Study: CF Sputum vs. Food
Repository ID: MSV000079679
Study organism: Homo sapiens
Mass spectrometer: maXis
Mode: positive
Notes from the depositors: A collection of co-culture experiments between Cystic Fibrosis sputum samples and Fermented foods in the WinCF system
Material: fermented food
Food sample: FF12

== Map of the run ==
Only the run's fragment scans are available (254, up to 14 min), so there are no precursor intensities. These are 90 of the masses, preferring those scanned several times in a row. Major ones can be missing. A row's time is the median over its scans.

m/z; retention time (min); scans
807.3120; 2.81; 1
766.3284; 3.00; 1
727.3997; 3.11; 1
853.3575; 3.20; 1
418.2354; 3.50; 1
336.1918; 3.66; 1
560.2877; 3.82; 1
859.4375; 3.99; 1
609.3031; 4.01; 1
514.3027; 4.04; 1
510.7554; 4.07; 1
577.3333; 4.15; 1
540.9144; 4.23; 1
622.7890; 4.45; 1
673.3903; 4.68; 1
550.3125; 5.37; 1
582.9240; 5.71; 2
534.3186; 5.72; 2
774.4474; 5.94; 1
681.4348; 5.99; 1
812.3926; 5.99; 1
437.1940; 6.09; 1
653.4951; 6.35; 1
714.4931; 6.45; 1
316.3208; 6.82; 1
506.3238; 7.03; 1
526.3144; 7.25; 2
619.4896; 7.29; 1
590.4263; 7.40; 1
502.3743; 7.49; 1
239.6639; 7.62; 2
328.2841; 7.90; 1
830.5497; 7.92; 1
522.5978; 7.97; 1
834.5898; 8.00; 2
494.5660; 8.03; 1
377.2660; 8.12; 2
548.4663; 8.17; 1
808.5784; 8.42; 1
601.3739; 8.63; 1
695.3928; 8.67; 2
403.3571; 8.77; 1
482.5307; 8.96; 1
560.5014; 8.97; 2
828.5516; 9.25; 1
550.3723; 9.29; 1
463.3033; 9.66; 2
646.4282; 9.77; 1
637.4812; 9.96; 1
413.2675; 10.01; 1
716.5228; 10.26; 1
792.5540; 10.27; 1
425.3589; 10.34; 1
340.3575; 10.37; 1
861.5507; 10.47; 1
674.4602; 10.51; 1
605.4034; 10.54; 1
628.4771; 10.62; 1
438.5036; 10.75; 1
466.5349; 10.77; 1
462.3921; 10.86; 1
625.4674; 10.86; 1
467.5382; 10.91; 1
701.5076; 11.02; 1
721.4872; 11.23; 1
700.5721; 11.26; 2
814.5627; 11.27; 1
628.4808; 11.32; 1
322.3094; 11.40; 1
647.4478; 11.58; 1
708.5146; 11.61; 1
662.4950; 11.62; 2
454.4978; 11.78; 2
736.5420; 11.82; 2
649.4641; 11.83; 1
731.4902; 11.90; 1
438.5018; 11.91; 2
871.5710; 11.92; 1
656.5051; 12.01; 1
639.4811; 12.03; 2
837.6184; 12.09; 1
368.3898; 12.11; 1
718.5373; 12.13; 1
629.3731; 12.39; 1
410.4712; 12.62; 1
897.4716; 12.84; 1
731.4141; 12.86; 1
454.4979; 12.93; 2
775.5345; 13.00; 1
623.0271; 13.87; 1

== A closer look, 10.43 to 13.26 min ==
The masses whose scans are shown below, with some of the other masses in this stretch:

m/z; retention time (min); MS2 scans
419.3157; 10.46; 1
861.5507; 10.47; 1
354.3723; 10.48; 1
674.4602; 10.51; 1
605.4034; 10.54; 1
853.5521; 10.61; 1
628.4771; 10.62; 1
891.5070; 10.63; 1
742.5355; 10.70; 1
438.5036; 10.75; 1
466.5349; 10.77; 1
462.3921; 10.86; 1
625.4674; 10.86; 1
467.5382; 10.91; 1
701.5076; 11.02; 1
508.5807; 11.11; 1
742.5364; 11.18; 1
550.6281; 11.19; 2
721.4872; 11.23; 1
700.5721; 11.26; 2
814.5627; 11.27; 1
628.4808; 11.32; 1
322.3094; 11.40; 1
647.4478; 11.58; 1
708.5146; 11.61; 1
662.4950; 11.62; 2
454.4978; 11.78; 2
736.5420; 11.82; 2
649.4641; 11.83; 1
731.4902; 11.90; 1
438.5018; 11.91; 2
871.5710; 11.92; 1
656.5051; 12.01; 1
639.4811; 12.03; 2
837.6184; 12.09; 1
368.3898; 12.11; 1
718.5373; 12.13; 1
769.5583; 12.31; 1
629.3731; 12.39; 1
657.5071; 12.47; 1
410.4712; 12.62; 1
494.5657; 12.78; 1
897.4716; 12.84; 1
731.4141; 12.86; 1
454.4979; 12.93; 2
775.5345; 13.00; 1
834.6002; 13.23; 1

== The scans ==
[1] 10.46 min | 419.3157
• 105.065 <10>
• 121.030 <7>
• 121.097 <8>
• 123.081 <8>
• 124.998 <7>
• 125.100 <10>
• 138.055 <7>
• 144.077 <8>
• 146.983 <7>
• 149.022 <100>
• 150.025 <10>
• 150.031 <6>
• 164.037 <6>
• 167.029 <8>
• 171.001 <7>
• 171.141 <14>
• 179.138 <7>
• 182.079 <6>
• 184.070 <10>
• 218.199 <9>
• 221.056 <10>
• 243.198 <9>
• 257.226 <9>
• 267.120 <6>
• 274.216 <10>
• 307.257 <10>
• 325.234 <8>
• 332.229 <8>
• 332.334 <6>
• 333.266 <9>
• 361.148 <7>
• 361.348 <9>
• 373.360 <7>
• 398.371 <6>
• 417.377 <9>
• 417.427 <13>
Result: Best ion formula, uncertain: C26H43O4+.

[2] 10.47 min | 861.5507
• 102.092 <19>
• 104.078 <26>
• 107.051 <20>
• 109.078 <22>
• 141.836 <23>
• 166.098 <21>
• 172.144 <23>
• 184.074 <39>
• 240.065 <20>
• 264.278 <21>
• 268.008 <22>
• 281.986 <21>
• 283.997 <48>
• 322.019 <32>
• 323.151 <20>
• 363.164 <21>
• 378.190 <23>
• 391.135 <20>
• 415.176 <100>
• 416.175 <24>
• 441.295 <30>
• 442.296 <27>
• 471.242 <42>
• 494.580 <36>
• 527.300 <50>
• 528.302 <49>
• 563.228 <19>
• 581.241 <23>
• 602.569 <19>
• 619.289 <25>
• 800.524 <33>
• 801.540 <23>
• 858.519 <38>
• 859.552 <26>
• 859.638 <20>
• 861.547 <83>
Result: Fragments with one fitting formula: 172.144 C8H18N3O+, 166.098 C8H12N3O+, 102.092 C5H12NO+.

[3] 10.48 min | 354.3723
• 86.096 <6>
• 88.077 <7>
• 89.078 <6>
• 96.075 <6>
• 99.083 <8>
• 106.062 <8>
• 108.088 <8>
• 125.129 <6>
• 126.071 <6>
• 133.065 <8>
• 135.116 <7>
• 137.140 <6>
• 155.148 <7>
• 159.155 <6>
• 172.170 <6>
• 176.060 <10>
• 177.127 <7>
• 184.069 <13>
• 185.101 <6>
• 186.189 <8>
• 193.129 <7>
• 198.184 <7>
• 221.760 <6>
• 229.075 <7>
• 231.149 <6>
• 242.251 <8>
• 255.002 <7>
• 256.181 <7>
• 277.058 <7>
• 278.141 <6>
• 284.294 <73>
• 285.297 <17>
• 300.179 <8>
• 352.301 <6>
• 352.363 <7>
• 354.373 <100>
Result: Best ion formula, uncertain: C23H48NO+.

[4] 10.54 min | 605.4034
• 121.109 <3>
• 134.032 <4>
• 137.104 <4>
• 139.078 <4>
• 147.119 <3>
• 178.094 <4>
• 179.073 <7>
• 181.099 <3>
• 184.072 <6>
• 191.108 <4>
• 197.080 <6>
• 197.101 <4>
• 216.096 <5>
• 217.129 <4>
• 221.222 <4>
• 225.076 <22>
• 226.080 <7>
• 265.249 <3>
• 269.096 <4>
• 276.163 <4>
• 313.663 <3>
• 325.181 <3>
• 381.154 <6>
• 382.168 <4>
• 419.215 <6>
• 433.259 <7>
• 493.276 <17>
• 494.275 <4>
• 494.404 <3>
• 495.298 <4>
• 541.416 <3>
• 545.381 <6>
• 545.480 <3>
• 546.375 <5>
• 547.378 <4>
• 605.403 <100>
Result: Best ion formula, uncertain: C33H58NaO8+. This ion alone may not settle the call.

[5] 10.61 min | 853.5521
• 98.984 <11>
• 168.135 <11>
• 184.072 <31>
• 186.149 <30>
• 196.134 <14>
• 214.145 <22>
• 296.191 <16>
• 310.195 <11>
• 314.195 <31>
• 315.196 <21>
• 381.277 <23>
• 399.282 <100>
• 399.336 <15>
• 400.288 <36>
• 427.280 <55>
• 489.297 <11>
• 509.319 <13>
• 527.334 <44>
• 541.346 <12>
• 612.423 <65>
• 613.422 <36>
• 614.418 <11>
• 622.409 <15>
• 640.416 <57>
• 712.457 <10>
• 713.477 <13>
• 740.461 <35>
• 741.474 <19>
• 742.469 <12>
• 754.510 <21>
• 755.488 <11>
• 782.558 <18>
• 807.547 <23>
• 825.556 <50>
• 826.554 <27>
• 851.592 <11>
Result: Possibly a dimer of the ion at 427.280. Neutral losses: CO to 825.556, CH2O2 to 807.547.

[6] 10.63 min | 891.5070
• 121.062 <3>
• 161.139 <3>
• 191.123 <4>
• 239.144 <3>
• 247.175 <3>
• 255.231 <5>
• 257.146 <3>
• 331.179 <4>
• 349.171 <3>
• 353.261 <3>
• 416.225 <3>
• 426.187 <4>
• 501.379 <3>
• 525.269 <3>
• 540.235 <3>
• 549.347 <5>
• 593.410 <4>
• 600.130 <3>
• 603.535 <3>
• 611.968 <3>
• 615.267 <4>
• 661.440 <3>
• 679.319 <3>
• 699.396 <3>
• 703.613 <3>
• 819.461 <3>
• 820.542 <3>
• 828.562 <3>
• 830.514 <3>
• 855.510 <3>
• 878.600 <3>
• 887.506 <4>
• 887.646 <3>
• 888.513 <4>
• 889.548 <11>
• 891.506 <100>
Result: Best ion formula, uncertain: C44H76KN4O12+. This ion alone may not settle the call.

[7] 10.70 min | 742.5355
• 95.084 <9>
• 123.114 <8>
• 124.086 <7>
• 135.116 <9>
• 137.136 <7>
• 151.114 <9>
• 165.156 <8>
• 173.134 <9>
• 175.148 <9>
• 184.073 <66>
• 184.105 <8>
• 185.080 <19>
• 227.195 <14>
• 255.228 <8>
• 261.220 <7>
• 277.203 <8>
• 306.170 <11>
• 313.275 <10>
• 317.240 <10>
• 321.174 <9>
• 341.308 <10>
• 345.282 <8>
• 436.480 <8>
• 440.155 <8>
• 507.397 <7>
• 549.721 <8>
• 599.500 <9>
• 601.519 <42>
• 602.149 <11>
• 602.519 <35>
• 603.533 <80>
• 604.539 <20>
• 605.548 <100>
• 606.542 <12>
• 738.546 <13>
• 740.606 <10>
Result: Best ion formula, uncertain: C41H77NO8P+. Class: Glycerophospholipids.
Peaks: 175.148 C13H19+; 184.073 C5H15NO4P+; 306.170 C17H24NO4+; 313.275 C19H37O3+; 341.308 C24H39N+•; 507.397 C31H56O3P+; 601.519 C39H69O4+ (loss of C2H8NO4P); 603.533 C39H71O4+ (loss of C2H6NO4P); 605.548 C39H73O4+ (loss of C2H4NO4P)

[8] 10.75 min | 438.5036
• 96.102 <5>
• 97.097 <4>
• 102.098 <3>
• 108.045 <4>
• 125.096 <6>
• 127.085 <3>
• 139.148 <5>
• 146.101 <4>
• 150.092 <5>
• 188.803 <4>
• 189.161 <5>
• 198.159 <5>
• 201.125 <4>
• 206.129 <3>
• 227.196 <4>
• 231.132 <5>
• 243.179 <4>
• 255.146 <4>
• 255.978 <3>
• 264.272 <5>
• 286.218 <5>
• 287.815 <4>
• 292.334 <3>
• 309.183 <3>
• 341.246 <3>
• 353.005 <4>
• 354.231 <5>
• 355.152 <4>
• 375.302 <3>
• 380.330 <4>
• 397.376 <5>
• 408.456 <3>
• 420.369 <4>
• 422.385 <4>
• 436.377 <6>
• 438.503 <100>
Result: Best ion formula, uncertain: C30H64N+. A better scan would help confirm this.

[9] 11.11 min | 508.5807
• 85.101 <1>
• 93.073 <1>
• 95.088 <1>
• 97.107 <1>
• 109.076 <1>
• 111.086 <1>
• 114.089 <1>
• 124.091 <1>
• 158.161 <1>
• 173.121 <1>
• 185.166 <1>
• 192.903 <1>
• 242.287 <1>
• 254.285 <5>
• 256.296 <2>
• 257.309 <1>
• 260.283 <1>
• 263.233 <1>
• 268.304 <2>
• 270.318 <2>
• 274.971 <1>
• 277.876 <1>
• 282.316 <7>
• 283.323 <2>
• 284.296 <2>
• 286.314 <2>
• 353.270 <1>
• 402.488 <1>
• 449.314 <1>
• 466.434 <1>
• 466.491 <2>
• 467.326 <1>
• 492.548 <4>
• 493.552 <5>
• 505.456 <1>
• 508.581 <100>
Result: Best ion formula, uncertain: C35H74N+.

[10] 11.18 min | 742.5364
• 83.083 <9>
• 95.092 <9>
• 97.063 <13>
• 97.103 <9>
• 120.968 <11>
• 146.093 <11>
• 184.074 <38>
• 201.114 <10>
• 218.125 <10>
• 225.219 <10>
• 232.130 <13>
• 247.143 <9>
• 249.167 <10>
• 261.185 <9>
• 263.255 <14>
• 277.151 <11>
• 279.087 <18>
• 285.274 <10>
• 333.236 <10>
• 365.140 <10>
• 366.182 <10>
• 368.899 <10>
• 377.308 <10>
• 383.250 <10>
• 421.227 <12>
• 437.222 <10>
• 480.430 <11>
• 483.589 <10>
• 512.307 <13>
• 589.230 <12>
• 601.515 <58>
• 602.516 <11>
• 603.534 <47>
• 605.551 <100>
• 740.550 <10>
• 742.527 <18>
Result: The ion is C41H77NO8P+. A better scan would help confirm this.

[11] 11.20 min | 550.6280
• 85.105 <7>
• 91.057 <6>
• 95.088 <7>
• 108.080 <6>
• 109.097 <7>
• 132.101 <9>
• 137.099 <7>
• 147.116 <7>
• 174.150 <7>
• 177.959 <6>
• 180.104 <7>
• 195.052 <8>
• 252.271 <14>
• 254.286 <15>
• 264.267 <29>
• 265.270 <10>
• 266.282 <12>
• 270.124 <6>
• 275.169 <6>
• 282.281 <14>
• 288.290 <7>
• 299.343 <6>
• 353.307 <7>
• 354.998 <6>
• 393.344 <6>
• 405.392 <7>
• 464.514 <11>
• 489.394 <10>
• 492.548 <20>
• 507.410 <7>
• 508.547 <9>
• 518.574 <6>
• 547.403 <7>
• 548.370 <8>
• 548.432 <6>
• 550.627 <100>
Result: Best ion formula, uncertain: C38H80N+.

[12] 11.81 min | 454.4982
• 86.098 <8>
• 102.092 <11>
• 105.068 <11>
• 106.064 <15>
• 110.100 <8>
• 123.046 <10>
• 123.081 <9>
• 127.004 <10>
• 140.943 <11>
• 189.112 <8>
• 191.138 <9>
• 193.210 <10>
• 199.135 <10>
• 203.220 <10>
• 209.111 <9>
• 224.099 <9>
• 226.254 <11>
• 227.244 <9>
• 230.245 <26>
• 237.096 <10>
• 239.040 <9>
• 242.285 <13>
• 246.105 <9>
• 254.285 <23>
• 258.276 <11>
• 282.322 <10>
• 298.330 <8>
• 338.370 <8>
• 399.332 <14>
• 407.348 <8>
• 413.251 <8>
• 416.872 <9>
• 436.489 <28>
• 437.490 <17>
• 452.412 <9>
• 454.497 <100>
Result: Best ion formula, uncertain: C30H64NO+.

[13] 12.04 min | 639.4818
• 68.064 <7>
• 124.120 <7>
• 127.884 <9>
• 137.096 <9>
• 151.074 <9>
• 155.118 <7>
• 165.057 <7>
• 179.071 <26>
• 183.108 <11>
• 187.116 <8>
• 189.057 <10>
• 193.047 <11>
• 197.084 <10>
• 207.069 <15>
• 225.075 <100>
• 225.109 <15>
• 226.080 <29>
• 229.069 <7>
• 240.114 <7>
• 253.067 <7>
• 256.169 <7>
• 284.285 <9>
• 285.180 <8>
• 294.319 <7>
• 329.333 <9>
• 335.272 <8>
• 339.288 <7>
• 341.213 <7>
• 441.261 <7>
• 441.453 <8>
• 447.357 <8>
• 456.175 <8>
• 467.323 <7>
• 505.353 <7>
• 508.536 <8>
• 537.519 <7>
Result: Fragments with one fitting formula: 155.118 C8H15N2O+, 137.096 C9H13O+.

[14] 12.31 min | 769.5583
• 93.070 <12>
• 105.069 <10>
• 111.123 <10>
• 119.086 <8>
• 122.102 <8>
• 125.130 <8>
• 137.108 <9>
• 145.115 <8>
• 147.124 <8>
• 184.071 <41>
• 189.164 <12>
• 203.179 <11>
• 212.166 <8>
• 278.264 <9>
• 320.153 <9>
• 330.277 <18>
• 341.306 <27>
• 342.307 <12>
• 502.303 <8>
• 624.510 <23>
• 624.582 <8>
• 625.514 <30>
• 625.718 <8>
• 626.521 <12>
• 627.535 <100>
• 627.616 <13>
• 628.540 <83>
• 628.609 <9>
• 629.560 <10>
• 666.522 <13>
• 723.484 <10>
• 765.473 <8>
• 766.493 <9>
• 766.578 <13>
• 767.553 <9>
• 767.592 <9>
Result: Best ion formula, uncertain: C43H79NO8P+. The selected precursor is its M+1 isotope peak.

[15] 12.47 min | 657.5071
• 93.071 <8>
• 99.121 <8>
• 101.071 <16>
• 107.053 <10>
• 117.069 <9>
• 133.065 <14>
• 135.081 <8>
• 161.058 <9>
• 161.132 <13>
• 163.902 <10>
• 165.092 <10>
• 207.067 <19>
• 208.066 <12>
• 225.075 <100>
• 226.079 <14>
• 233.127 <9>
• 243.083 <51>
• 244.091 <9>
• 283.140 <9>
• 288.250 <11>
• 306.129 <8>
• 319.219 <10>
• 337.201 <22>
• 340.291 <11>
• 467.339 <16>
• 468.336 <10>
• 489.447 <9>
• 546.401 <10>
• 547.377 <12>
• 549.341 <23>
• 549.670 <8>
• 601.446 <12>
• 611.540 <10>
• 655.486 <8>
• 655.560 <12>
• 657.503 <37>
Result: Neutral losses: C4H8 to 601.446. Fragments with one fitting formula: 165.092 C10H13O2+, 161.132 C12H17+, 135.081 C9H11O+, 117.069 C9H9+, 101.071 C4H9N2O+.

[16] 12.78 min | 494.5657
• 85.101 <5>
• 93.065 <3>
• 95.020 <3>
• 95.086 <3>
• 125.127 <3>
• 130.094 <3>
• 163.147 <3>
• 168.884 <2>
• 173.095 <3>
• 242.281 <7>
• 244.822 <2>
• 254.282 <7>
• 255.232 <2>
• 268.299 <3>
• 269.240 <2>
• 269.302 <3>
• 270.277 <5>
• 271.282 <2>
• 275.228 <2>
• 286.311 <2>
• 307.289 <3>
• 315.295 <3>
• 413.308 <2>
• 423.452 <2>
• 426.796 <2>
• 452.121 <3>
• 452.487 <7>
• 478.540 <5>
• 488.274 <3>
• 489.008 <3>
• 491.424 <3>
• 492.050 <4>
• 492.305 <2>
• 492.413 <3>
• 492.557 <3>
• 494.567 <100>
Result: Best ion formula, uncertain: C34H72N+. A better scan would help confirm this.

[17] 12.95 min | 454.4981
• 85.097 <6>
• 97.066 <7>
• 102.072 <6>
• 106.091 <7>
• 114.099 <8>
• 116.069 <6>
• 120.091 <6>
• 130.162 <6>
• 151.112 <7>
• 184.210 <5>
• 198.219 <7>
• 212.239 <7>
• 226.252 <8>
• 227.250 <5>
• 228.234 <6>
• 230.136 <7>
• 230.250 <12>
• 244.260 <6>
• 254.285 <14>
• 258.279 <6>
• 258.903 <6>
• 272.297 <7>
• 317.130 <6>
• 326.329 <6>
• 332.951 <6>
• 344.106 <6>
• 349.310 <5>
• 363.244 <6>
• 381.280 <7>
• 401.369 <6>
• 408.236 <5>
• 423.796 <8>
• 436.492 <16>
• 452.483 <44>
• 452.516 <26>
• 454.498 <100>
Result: Best ion formula, uncertain: C30H64NO+.

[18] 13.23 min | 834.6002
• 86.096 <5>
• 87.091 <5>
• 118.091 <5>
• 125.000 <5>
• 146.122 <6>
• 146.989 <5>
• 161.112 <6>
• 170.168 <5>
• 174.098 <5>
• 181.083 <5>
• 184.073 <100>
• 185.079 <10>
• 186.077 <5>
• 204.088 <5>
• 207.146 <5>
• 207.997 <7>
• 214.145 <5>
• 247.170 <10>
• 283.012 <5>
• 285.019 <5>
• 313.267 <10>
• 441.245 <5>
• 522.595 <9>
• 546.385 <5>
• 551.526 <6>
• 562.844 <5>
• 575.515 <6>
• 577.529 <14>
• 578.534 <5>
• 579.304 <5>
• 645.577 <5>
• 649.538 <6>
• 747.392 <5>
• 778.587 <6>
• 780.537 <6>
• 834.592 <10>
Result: Lipid: PC 40:6 (C48H84NO8P, [M+H]+).
Peaks: 86.096 C5H12N+; 125.000 C2H6O4P+; 184.073 C5H15NO4P+; 204.088 C8H14NO5+; 214.145 C11H20NO3+; 247.170 C16H23O2+; 441.245 C30H33O3+; 575.515 C34H72O4P+; 834.592 C48H85NO8P+ (precursor)

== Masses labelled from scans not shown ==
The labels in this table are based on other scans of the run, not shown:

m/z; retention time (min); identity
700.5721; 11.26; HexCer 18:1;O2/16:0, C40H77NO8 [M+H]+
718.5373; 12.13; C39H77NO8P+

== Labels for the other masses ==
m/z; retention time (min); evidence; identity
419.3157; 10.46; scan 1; tentatively C26H43O4+
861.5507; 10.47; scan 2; unassigned
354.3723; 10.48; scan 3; tentatively C23H48NO+
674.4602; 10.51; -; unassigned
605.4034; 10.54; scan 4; tentatively C33H58NaO8+
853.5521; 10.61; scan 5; unassigned
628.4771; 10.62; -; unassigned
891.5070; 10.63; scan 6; tentatively C44H76KN4O12+
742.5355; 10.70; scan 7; tentatively C41H77NO8P+
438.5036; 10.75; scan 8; tentatively C30H64N+
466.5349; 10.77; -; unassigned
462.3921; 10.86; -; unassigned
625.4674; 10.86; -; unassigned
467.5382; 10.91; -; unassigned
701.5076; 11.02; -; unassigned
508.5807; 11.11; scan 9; tentatively C35H74N+
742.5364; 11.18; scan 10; probably C41H77NO8P+
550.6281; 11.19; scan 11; tentatively C38H80N+
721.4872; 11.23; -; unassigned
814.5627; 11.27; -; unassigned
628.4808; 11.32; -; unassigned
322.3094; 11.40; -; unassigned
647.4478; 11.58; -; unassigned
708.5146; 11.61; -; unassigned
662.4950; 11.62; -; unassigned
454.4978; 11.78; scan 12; tentatively C30H64NO+
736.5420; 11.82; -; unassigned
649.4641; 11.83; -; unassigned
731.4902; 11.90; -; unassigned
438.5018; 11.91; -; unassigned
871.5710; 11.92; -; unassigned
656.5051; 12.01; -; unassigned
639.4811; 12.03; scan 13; unassigned
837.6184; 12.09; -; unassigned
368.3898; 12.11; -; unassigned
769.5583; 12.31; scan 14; perhaps an isotope peak of C43H79NO8P+
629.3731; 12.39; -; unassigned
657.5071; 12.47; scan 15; unassigned
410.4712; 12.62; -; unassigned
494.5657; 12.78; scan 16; tentatively C34H72N+
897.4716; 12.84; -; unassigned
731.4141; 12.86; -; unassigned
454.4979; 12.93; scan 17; tentatively C30H64NO+
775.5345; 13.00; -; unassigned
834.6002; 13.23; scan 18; PC 40:6, C48H84NO8P [M+H]+